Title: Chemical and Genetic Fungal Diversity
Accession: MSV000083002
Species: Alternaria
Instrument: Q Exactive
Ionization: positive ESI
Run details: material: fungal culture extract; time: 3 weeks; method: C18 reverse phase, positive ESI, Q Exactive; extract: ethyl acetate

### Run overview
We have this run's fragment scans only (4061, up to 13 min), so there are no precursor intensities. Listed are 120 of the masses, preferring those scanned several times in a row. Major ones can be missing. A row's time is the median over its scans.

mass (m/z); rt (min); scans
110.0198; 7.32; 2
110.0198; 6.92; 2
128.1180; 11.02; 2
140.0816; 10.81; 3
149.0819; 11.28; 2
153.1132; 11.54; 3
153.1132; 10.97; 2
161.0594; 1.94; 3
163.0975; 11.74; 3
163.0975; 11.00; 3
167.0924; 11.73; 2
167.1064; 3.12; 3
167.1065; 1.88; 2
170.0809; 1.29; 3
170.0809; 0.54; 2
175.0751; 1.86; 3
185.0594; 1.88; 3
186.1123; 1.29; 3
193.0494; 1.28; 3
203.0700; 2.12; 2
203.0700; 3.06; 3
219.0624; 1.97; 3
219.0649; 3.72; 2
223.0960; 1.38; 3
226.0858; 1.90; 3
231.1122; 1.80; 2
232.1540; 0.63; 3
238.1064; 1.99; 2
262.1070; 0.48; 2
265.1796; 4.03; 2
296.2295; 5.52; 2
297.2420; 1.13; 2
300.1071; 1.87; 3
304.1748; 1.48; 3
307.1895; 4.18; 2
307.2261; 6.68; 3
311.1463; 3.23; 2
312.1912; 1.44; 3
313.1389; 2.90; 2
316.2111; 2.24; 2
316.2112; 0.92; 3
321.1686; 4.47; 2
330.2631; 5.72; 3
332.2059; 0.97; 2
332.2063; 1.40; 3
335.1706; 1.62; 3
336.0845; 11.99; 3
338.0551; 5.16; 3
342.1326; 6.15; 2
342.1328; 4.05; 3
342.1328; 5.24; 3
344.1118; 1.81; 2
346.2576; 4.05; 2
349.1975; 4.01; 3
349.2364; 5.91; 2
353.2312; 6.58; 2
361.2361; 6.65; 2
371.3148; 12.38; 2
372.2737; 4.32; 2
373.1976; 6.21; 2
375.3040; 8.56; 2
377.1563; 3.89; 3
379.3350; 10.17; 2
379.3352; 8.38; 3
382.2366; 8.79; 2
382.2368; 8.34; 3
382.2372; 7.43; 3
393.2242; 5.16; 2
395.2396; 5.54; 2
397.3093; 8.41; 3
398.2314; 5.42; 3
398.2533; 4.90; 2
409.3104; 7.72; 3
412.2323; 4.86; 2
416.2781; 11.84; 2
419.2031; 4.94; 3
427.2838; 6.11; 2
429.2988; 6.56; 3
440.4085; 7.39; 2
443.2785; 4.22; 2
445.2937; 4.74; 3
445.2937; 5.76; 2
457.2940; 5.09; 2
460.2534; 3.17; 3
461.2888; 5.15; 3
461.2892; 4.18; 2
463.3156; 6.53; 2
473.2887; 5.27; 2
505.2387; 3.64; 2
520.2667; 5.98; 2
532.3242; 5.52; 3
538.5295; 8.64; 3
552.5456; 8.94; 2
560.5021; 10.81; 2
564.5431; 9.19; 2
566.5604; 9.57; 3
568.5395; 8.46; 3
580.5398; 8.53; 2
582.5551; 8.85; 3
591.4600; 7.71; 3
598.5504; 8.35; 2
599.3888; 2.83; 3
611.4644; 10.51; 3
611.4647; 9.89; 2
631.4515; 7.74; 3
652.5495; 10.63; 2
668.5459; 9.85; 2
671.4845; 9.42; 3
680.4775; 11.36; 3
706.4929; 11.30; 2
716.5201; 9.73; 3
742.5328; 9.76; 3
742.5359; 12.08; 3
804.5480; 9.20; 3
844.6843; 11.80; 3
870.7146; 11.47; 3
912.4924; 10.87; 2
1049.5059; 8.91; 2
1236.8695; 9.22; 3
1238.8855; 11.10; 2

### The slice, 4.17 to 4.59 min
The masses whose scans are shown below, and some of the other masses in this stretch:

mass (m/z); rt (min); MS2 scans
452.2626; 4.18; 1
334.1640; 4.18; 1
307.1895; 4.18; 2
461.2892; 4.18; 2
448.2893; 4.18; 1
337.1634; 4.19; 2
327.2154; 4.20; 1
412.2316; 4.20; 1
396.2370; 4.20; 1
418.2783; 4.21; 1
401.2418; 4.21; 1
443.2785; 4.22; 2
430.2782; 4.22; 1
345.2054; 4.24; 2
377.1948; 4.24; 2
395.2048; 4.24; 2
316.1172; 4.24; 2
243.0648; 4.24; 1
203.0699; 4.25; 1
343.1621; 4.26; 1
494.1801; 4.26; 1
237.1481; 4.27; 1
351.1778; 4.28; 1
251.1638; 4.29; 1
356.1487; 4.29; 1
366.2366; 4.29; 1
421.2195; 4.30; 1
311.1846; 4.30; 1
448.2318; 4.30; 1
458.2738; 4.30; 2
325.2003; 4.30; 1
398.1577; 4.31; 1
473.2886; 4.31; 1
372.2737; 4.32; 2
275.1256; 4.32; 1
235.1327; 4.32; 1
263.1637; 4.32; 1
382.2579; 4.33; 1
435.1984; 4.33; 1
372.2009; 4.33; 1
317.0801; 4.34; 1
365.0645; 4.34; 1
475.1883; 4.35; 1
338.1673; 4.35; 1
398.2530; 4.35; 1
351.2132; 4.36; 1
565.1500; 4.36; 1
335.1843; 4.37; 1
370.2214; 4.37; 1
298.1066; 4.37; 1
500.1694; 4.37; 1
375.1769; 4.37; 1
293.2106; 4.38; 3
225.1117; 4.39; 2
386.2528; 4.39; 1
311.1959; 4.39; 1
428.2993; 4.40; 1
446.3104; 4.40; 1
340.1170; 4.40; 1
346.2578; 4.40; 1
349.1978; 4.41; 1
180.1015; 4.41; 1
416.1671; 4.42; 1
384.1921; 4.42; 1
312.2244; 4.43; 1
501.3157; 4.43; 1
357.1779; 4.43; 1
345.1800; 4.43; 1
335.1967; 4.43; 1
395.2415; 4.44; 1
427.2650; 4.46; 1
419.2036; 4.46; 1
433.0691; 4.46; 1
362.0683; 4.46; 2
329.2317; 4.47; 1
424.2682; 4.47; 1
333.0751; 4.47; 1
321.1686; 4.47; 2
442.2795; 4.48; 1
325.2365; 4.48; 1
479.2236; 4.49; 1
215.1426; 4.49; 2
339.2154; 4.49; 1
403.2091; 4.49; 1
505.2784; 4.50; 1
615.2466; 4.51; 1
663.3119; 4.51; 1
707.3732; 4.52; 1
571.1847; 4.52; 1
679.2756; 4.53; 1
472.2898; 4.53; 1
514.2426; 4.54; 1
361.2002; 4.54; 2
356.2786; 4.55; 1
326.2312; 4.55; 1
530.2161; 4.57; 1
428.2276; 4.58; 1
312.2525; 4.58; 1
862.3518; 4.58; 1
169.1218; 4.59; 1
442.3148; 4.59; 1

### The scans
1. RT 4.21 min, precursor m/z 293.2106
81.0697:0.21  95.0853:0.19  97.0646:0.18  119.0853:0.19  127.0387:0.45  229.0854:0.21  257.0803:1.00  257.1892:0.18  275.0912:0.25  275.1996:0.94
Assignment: Ion formula C18H29O3+; adduct and structure open. Confidence 1.00.
Fragment ions: 81.0697: C6H9+; 95.0853: C7H11+; 97.0646: C6H9O+; 119.0853: C9H11+; 127.0387: C6H7O3+; 257.1892: C18H25O+ (loss of 2 H2O); 275.1996: C18H27O2+ (loss of H2O)

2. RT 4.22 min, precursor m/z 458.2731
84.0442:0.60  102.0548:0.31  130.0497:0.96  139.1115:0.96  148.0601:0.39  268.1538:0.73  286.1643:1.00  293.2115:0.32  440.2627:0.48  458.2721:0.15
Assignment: Ion formula probably C23H40NO8+. A better scan would help confirm this. Confidence 0.69.
Fragment ions: 139.1115: C9H15O+; 268.1538: C14H22NO4+; 286.1643: C14H24NO5+; 293.2115: C18H29O3+; 440.2627: C23H38NO7+ (loss of H2O); 458.2721: C23H40NO8+ (precursor)

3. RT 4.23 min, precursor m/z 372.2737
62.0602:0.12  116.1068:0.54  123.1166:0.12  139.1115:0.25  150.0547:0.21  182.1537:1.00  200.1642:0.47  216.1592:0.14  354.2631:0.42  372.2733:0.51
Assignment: C20H38NO5+; most likely C20H37NO5 as [M+H]+. No structure assigned. Confidence 0.80.
Fragment ions: 62.0602: C2H8NO+; 116.1068: C6H14NO+; 123.1166: C9H15+; 139.1115: C9H15O+; 150.0547: C8H8NO2+; 182.1537: C11H20NO+; 200.1642: C11H22NO2+; 216.1592: C11H22NO3+; 354.2631: C20H36NO4+ (loss of H2O); 372.2733: C20H38NO5+ (precursor)

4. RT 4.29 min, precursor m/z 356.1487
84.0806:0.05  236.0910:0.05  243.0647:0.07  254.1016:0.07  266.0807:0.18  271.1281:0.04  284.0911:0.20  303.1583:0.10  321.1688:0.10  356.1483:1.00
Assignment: C20H22NO5+; most likely C20H21NO5 as [M+H]+. No structure assigned. Confidence 0.80.
Fragment ions: 84.0806: C5H10N+; 236.0910: C12H14NO4+; 243.0647: C14H11O4+; 254.1016: C12H16NO5+; 266.0807: C16H12NO3+ (loss of C4H10O2); 284.0911: C16H14NO4+ (loss of C4H8O); 356.1483: C20H22NO5+ (precursor)

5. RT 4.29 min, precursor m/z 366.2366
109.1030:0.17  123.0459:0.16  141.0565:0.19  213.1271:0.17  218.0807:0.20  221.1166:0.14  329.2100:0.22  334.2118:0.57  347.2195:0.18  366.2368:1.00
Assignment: Unassigned.

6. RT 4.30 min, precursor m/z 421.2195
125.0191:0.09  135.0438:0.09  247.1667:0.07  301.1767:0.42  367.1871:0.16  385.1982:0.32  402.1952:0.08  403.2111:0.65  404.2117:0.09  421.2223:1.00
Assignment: Precursor loses 2 H2O to 385.1982, 3 H2O to 367.1871.

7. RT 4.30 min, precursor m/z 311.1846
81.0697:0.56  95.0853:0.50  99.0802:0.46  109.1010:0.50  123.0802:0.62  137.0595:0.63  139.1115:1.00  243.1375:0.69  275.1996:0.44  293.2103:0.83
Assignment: C17H27O5+; most likely C17H26O5 as [M+H]+. No structure assigned. Confidence 0.81.
Fragment ions: 81.0697: C6H9+; 95.0853: C7H11+; 99.0802: C6H11O+; 109.1010: C8H13+; 123.0802: C8H11O+; 137.0595: C8H9O2+; 139.1115: C9H15O+; 243.1375: C16H19O2+

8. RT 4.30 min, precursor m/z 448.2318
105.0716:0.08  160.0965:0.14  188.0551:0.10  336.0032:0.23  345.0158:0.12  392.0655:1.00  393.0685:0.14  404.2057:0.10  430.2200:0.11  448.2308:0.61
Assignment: Ion formula probably C24H34NO7+. A better scan would help confirm this. Much of the strong signal is not assigned to this ion.

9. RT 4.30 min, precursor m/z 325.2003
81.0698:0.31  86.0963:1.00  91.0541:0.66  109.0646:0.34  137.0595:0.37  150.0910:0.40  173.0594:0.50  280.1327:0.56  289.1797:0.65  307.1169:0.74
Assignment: Precursor loses 2 H2O to 289.1797. Fragments with one fitting formula: 150.0910 C9H12NO+, 137.0595 C8H9O2+, 109.0646 C7H9O+, 91.0541 C7H7+, 86.0963 C5H12N+, 81.0698 C6H9+.

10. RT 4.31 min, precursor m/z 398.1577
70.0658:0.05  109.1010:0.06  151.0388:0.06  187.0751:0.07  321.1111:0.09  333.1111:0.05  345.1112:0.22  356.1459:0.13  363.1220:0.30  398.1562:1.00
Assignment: Fragments with one fitting formula: 109.1010 C8H13+.

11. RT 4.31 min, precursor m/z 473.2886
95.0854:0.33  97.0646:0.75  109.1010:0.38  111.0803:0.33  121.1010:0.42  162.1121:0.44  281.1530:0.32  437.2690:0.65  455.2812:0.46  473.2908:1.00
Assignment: Ion formula probably C28H41O6+. Confidence 0.77.
Fragment ions: 95.0854: C7H11+; 97.0646: C6H9O+; 109.1010: C8H13+; 111.0803: C7H11O+; 281.1530: C19H21O2+; 437.2690: C28H37O4+ (loss of 2 H2O); 473.2908: C28H41O6+ (precursor)

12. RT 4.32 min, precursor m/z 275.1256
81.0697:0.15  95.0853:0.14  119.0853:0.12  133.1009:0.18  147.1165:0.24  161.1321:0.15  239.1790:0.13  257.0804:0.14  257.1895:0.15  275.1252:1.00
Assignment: Ion formula probably C14H20NaO4+. Confidence 0.69.
Fragment ions: 81.0697: C6H9+; 95.0853: C7H11+; 119.0853: C9H11+; 133.1009: C10H13+; 147.1165: C11H15+; 161.1321: C12H17+; 275.1252: C14H20NaO4+ (precursor)

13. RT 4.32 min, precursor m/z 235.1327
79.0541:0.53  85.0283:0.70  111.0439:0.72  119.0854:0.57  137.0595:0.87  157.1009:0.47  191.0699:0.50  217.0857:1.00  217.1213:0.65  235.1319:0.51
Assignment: Ion formula C14H19O3+; adduct and structure open. Confidence 0.99.
Fragment ions: 79.0541: C6H7+; 85.0283: C4H5O2+; 111.0439: C6H7O2+; 119.0854: C9H11+; 137.0595: C8H9O2+ (loss of C6H10O); 157.1009: C12H13+ (loss of C2H6O3); 191.0699: C11H11O3+ (loss of C3H8); 217.1213: C14H17O2+ (loss of H2O); 235.1319: C14H19O3+ (precursor)

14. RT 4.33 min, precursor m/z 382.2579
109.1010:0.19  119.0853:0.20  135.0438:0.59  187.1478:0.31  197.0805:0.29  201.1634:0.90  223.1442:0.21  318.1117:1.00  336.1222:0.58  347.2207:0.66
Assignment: C21H36NO5+; most likely C21H32O5 as [M+NH4]+. No structure assigned. Confidence 0.96.
Fragment ions: 109.1010: C8H13+; 119.0853: C9H11+; 135.0438: C8H7O2+; 187.1478: C14H19+; 197.0805: C10H13O4+; 201.1634: C15H21+; 347.2207: C21H31O4+ (loss of H2O + NH3)

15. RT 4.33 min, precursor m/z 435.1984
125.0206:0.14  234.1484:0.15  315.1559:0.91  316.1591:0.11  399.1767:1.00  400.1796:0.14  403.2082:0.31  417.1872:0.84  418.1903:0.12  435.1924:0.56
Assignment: Precursor loses H2O to 417.1872, 2 H2O to 399.1767.

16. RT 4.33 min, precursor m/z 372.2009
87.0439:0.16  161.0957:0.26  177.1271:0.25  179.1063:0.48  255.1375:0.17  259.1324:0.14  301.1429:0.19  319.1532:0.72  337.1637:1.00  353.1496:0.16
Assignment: C18H30NO7+; most likely C18H26O7 as [M+NH4]+. No structure assigned. Confidence 0.96.
Fragment ions: 87.0439: C4H7O2+; 161.0957: C11H13O+; 177.1271: C12H17O+; 179.1063: C11H15O2+; 255.1375: C17H19O2+; 259.1324: C16H19O3+; 301.1429: C18H21O4+; 319.1532: C18H23O5+ (loss of 2 H2O + NH3); 337.1637: C18H25O6+ (loss of H2O + NH3)

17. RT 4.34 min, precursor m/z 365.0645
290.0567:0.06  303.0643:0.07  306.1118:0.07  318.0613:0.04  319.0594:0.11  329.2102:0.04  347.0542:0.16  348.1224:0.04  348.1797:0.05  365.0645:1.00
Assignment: Ion formula C20H13O7+; adduct and structure open.

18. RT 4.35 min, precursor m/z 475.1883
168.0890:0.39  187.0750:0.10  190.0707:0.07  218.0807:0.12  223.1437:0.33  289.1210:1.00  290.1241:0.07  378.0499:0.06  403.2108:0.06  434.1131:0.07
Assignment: Ranked ion formulas (unconfirmed): C24H31N2O6S+ 0.25.

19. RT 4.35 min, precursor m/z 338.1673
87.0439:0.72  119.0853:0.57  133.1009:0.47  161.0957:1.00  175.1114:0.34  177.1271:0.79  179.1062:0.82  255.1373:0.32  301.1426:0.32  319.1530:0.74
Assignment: Ion formula C18H25O6+; adduct and structure open. The selected precursor is its M+1 isotope peak. Confidence 0.93.

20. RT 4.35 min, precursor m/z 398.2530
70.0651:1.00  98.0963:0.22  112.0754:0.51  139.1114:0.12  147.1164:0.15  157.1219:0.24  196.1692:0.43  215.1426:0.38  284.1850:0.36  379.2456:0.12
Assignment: Ion formula probably C21H36NO6+. Confidence 0.81.
Fragment ions: 139.1114: C9H15O+; 147.1164: C11H15+; 157.1219: C9H17O2+; 196.1692: C12H22NO+; 215.1426: C15H19O+; 284.1850: C15H26NO4+

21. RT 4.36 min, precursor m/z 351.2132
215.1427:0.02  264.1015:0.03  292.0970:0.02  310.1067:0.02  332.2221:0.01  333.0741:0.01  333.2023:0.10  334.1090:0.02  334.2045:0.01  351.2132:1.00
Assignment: C18H32NaO5+; most likely C18H32O5 as [M+Na]+. No structure assigned. A better scan would help confirm this. Confidence 0.92.
Fragment ions: 215.1427: C15H19O+; 333.2023: C18H30NaO4+ (loss of H2O); 351.2132: C18H32NaO5+ (precursor)

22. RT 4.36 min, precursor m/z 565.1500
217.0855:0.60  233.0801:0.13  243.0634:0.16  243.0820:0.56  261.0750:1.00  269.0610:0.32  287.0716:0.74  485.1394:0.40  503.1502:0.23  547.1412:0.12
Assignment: Ranked ion formulas (unconfirmed): C21H29N2O16+ 0.78. If right, neutral C21H28N2O16, [M+H]+. Assuming C21H29N2O16+: assigned ions: 547.1412 C21H27N2O15+, 503.1502 C20H27N2O13+, 485.1394 C20H25N2O12+, 287.0716 C7H15N2O10+, 269.0610 C7H13N2O9+, 261.0750 C14H13O5+, 243.0820 C6H15N2O8+, 233.0801 C13H13O4+, 217.0855 C13H13O3+.

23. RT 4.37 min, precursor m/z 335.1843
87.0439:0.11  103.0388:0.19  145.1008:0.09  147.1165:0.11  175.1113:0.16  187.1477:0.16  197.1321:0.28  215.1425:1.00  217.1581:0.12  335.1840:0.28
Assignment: Ion formula C19H27O5+; adduct and structure open. Confidence 1.00.
Fragment ions: 87.0439: C4H7O2+; 103.0388: C4H7O3+; 145.1008: C11H13+; 147.1165: C11H15+; 175.1113: C12H15O+; 187.1477: C14H19+; 197.1321: C15H17+; 215.1425: C15H19O+; 217.1581: C15H21O+; 335.1840: C19H27O5+ (precursor)

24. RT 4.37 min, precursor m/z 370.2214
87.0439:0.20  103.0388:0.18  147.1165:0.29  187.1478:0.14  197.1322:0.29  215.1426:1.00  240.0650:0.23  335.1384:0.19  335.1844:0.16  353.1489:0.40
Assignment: Ion formula probably C19H32NO6+.

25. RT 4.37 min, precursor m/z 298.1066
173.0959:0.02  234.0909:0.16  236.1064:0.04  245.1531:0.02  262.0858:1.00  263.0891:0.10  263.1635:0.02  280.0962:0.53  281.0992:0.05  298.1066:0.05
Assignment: C17H16NO4+; most likely C17H15NO4 as [M+H]+. No structure assigned. Confidence 0.90.
Fragment ions: 234.0909: C16H12NO+ (loss of CH2O2 + H2O); 262.0858: C17H12NO2+ (loss of 2 H2O); 280.0962: C17H14NO3+ (loss of H2O); 298.1066: C17H16NO4+ (precursor)

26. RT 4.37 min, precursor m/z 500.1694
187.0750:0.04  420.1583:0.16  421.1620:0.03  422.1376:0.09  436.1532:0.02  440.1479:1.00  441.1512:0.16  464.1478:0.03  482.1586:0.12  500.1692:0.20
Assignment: Precursor loses H2O to 482.1586, C2H4O2 to 440.1479.

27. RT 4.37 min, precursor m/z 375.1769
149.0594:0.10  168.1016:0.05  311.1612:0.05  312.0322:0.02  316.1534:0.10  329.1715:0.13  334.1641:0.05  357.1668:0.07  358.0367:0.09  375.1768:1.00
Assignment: C19H28NaO6+; most likely C19H28O6 as [M+Na]+. No structure assigned. A better scan would help confirm this. Confidence 0.91.
Fragment ions: 149.0594: C9H9O2+; 311.1612: C18H24NaO3+ (loss of CH2O2 + H2O); 329.1715: C18H26NaO4+ (loss of CH2O2); 357.1668: C19H26NaO5+ (loss of H2O); 375.1768: C19H28NaO6+ (precursor)
Chance of each structure for C19H28O6 [M+Na]+: CC(=O)OCC12OC3C=C(C)C(O)CC3(C)C1(C)CCC2OC(C)=O: 0.07; C=CC(C)C(=O)C=C(CCC(=C)COC(C)=O)C(C)(O)COC(C)=O: 0.03; not listed: 0.90

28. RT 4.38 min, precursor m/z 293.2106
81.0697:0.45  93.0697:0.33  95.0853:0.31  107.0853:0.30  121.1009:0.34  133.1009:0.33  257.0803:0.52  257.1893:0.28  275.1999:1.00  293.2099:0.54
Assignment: Ion formula C18H29O3+; adduct and structure open. Confidence 1.00.
Fragment ions: 81.0697: C6H9+; 93.0697: C7H9+; 95.0853: C7H11+; 107.0853: C8H11+; 133.1009: C10H13+; 257.1893: C18H25O+ (loss of 2 H2O); 275.1999: C18H27O2+ (loss of H2O); 293.2099: C18H29O3+ (precursor)

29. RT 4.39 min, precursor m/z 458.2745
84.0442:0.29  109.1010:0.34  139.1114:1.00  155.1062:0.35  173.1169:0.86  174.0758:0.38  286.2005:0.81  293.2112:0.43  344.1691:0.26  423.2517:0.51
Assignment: Ion formula probably C23H40NO8+. A better scan would help confirm this. Confidence 0.75.
Fragment ions: 109.1010: C8H13+; 139.1114: C9H15O+; 155.1062: C9H15O2+; 173.1169: C9H17O3+; 174.0758: C7H12NO4+; 286.2005: C15H28NO4+; 293.2112: C18H29O3+; 344.1691: C16H26NO7+

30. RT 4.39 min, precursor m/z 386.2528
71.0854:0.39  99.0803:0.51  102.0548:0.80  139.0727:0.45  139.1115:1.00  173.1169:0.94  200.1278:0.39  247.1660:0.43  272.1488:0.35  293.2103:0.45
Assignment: C20H36NO6+; most likely C20H35NO6 as [M+H]+. No structure assigned. Confidence 0.92. Likely class: Carboxylic acids and derivatives.
Fragment ions: 71.0854: C5H11+; 99.0803: C6H11O+; 102.0548: C4H8NO2+; 139.1115: C9H15O+; 173.1169: C9H17O3+; 200.1278: C10H18NO3+; 272.1488: C13H22NO5+; 293.2103: C18H29O3+ (loss of C2H7NO3)

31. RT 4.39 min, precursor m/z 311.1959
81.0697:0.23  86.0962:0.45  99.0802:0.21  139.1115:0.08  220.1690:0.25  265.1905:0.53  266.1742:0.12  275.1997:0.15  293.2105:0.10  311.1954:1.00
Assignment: Ion formula probably C16H27N2O4+. A better scan would help confirm this. Confidence 0.89.
Fragment ions: 81.0697: C6H9+; 86.0962: C5H12N+; 99.0802: C6H11O+; 139.1115: C9H15O+; 220.1690: C14H22NO+ (loss of C2H5NO3); 265.1905: C15H25N2O2+ (loss of CH2O2); 266.1742: C15H24NO3+ (loss of CH3NO); 311.1954: C16H27N2O4+ (precursor)

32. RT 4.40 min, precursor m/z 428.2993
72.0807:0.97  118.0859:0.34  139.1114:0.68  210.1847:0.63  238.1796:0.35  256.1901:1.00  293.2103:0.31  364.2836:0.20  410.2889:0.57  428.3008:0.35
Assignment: C23H42NO6+; most likely C23H41NO6 as [M+H]+. No structure assigned. Confidence 0.91. Likely class: Carboxylic acids and derivatives.
Fragment ions: 72.0807: C4H10N+; 118.0859: C5H12NO2+; 139.1114: C9H15O+; 210.1847: C13H24NO+; 238.1796: C14H24NO2+; 256.1901: C14H26NO3+; 293.2103: C18H29O3+; 364.2836: C22H38NO3+ (loss of CH2O2 + H2O); 410.2889: C23H40NO5+ (loss of H2O); 428.3008: C23H42NO6+ (precursor)

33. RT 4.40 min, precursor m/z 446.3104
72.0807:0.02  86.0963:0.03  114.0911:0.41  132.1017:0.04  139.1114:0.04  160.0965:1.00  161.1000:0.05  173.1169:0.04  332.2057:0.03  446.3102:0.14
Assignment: Ion formula probably C23H44NO7+. Another ion of the same compound would help confirm this. Confidence 0.87.
Fragment ions: 114.0911: C6H12NO+; 132.1017: C6H14NO2+; 160.0965: C7H14NO3+; 173.1169: C9H17O3+; 446.3102: C23H44NO7+ (precursor)

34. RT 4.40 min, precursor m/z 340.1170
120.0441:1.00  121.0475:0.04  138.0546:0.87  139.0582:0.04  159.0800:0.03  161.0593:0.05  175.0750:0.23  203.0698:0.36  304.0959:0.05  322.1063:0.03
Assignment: C19H18NO5+; most likely C19H17NO5 as [M+H]+. No structure assigned. Confidence 0.94.
Fragment ions: 120.0441: C7H6NO+; 138.0546: C7H8NO2+; 161.0593: C10H9O2+; 175.0750: C11H11O2+; 203.0698: C12H11O3+; 304.0959: C19H14NO3+ (loss of 2 H2O)

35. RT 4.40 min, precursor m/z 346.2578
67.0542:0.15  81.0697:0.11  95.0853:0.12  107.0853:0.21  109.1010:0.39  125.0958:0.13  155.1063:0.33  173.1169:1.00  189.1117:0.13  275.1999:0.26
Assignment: Elutes with scan 21, and together they fit one molecule, C18H32O5, as [M+Na]+ there and [M+NH4]+ here. The ion is then C18H36NO5+.
Fragment ions: 67.0542: C5H7+; 81.0697: C6H9+; 95.0853: C7H11+; 107.0853: C8H11+; 109.1010: C8H13+; 125.0958: C8H13O+; 155.1063: C9H15O2+; 173.1169: C9H17O3+; 189.1117: C9H17O4+; 275.1999: C18H27O2+

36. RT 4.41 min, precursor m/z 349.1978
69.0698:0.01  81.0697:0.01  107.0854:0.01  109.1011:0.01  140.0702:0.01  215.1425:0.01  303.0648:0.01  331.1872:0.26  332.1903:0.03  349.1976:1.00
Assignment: C18H30NaO5+; most likely C18H30O5 as [M+Na]+. No structure assigned. Confidence 0.97.
Fragment ions: 331.1872: C18H28NaO4+ (loss of H2O); 349.1976: C18H30NaO5+ (precursor)
Chance of each structure for C18H30O5 [M+Na]+: 2,3-dinor-15-F2t-IsoP, CCCCCC(O)C=CC1C(O)CC(O)C1CC=CCC(=O)O: 0.07; 16-D1c-PhytoP, CCC(O)C=CC1C(=O)CC(O)C1CCCCCCCC(=O)O: 0.03; not listed: 0.90

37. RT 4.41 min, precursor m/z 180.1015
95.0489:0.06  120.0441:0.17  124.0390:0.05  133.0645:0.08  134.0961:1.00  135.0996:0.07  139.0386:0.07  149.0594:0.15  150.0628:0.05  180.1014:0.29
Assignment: Ion formula C10H14NO2+; adduct and structure open. May be an in-source fragment. Confidence 1.00.
Fragment ions: 95.0489: C6H7O+ (loss of C4H7NO); 120.0441: C7H6NO+ (loss of C3H8O); 124.0390: C6H6NO2+ (loss of C4H8); 133.0645: C9H9O+ (loss of CH5NO); 134.0961: C9H12N+ (loss of CH2O2); 149.0594: C9H9O2+ (loss of CH5N); 180.1014: C10H14NO2+ (precursor)

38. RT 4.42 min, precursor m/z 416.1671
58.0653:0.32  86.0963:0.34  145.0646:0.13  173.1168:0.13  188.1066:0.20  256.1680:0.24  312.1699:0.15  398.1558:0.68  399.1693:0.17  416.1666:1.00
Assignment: Precursor loses H2O to 398.1558. Ranked ion formulas (unconfirmed): C20H27NNaO7+ 0.86. If right, neutral C20H27NO7, [M+Na]+. Assuming C20H27NNaO7+: assigned ions: 398.1558 C20H25NNaO6+, 188.1066 C12H14NO+, 173.1168 C9H17O3+, 145.0646 C10H9O+, 86.0963 C5H12N+, 58.0653 C3H8N+.

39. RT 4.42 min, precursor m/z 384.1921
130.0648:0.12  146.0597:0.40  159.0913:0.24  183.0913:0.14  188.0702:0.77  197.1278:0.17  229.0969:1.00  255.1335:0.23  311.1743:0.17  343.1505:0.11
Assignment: Fragments with one fitting formula: 159.0913 C10H11N2+, 130.0648 C9H8N+. Ranked ion formulas (unconfirmed): C21H26N3O4+ 0.29.

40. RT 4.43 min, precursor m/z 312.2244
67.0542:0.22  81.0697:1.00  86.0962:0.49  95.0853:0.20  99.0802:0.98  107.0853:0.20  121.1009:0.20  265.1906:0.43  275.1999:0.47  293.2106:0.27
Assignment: Fragments with one fitting formula: 107.0853 C8H11+, 99.0802 C6H11O+, 95.0853 C7H11+, 86.0962 C5H12N+, 81.0697 C6H9+, 67.0542 C5H7+.

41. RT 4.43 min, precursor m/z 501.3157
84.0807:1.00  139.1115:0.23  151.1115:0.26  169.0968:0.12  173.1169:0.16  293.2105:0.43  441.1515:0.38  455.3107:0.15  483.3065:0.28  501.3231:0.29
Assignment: Precursor loses CH2O2 to 455.3107. Fragments with one fitting formula: 173.1169 C9H17O3+, 169.0968 C8H13N2O2+, 151.1115 C10H15O+, 139.1115 C9H15O+, 84.0807 C5H10N+.

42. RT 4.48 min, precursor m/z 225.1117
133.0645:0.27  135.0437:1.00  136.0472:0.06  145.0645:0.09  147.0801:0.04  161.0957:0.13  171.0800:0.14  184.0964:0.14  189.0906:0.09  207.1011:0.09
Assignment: Ion formula C12H17O4+; adduct and structure open. Confidence 1.00.
Fragment ions: 133.0645: C9H9O+ (loss of C3H8O3); 135.0437: C8H7O2+ (loss of C4H10O2); 145.0645: C10H9O+; 147.0801: C10H11O+ (loss of C2H6O3); 161.0957: C11H13O+ (loss of CH2O2 + H2O); 171.0800: C12H11O+ (loss of 3 H2O); 189.0906: C12H13O2+ (loss of 2 H2O); 207.1011: C12H15O3+ (loss of H2O)

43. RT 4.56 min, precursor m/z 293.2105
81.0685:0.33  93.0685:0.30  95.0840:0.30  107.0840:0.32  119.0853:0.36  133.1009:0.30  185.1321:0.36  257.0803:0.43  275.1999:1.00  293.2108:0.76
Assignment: C18H29O3+; most likely C18H28O3 as [M+H]+. No structure assigned. Confidence 0.79.
Fragment ions: 119.0853: C9H11+; 133.1009: C10H13+; 275.1999: C18H27O2+ (loss of H2O); 293.2108: C18H29O3+ (precursor)

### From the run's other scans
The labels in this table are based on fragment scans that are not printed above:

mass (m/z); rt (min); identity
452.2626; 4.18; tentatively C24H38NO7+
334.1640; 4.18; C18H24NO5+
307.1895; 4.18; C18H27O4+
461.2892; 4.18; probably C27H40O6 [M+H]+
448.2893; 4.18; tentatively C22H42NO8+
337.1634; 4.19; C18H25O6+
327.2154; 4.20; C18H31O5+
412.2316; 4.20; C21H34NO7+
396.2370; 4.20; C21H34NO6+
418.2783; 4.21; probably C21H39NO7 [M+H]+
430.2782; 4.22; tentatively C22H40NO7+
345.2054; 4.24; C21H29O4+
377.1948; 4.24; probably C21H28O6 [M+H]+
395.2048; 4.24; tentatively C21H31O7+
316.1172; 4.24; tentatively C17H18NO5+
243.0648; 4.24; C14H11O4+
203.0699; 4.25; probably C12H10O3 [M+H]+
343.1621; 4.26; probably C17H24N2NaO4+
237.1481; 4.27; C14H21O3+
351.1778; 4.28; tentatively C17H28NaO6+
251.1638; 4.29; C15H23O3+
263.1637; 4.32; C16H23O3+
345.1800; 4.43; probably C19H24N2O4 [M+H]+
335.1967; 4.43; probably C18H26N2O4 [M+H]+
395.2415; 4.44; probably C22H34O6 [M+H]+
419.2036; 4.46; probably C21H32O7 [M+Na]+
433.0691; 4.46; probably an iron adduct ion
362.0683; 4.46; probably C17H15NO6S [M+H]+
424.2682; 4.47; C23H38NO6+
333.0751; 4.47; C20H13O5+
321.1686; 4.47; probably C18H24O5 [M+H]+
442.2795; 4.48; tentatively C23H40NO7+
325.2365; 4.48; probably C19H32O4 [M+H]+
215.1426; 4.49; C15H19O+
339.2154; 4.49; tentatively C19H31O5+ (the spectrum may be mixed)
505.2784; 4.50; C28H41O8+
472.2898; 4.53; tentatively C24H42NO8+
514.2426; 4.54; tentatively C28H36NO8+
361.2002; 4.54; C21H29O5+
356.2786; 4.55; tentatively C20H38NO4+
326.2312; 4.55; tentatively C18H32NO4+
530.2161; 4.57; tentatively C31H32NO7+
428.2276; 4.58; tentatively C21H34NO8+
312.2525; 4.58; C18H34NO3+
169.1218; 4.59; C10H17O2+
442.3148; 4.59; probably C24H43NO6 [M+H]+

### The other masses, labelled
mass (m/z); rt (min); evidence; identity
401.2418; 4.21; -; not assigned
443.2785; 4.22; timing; probably [M+H-H2O]+ of the molecule that gives 461.2892 (C27H40O6)
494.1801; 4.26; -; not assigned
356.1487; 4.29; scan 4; probably C20H21NO5 [M+H]+
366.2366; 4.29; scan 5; not assigned
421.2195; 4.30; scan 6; not assigned
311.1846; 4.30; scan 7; probably C17H26O5 [M+H]+
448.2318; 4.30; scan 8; tentatively C24H34NO7+ (the spectrum may be mixed)
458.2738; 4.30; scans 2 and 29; tentatively C23H40NO8+
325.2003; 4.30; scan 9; not assigned
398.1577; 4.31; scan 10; not assigned
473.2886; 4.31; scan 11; tentatively C28H41O6+
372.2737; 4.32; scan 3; probably C20H37NO5 [M+H]+
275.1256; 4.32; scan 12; tentatively C14H20NaO4+
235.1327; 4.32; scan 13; C14H19O3+
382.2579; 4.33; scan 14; probably C21H32O5 [M+NH4]+
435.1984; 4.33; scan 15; not assigned
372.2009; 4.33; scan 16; probably C18H26O7 [M+NH4]+
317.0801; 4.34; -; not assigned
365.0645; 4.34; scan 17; probably C20H13O7+
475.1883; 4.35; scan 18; not assigned
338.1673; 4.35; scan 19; perhaps an isotope peak of C18H25O6+
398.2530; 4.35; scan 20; tentatively C21H36NO6+
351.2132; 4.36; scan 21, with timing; probably [M+Na]+ of the molecule that gives 346.2578 (C18H32O5)
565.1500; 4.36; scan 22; not assigned
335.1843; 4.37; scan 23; C19H27O5+
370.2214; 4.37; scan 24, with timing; probably [M+NH4]+ of the molecule that gives 375.1769 (C19H28O6)
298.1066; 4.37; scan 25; probably C17H15NO4 [M+H]+
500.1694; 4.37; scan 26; not assigned
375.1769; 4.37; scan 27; probably C19H28O6 [M+Na]+
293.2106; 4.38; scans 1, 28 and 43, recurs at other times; probably C18H28O3 [M+H]+ (perhaps background, or a peak's tail)
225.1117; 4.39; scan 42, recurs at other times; C12H17O4+ (perhaps background, or a peak's tail)
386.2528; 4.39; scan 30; probably C20H35NO6 [M+H]+
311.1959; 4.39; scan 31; tentatively C16H27N2O4+
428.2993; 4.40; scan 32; probably C23H41NO6 [M+H]+
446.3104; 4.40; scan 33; tentatively C23H44NO7+
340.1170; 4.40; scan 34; probably C19H17NO5 [M+H]+
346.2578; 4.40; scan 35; probably C18H32O5 [M+NH4]+
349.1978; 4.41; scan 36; probably C18H30O5 [M+Na]+
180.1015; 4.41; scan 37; C10H14NO2+
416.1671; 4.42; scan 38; not assigned
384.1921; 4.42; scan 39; not assigned
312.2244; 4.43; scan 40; not assigned
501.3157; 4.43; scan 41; not assigned
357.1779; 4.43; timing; probably [M+Na]+ of the molecule that gives 335.1967 (C18H26N2O4)
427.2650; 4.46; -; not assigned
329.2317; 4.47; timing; probably [M+H]+ of the molecule that gives 346.2578 (C18H32O5)
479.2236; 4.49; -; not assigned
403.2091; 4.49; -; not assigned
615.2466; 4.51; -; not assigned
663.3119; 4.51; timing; probably [2M+Na]+ of the molecule that gives 321.1686 (C18H24O5)
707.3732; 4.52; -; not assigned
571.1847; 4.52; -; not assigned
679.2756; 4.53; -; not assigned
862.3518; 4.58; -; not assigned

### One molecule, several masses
- At 4.18 min, 2 masses probably come from one molecule, C27H40O6: 461.2892 [M+H]+ and 443.2785 [M+H-H2O]+.
- At 4.37 min, 2 masses probably come from one molecule, C19H28O6: 375.1769 [M+Na]+ and 370.2214 [M+NH4]+.
- At 4.40 min, 3 masses probably come from one molecule, C18H32O5: 346.2578 [M+NH4]+, 329.2317 [M+H]+ and 351.2132 [M+Na]+.
- At 4.43 min, 2 masses probably come from one molecule, C18H26N2O4: 335.1967 [M+H]+ and 357.1779 [M+Na]+.
- At 4.47 min, 2 masses probably come from one molecule, C18H24O5: 321.1686 [M+H]+ and 663.3119 [2M+Na]+.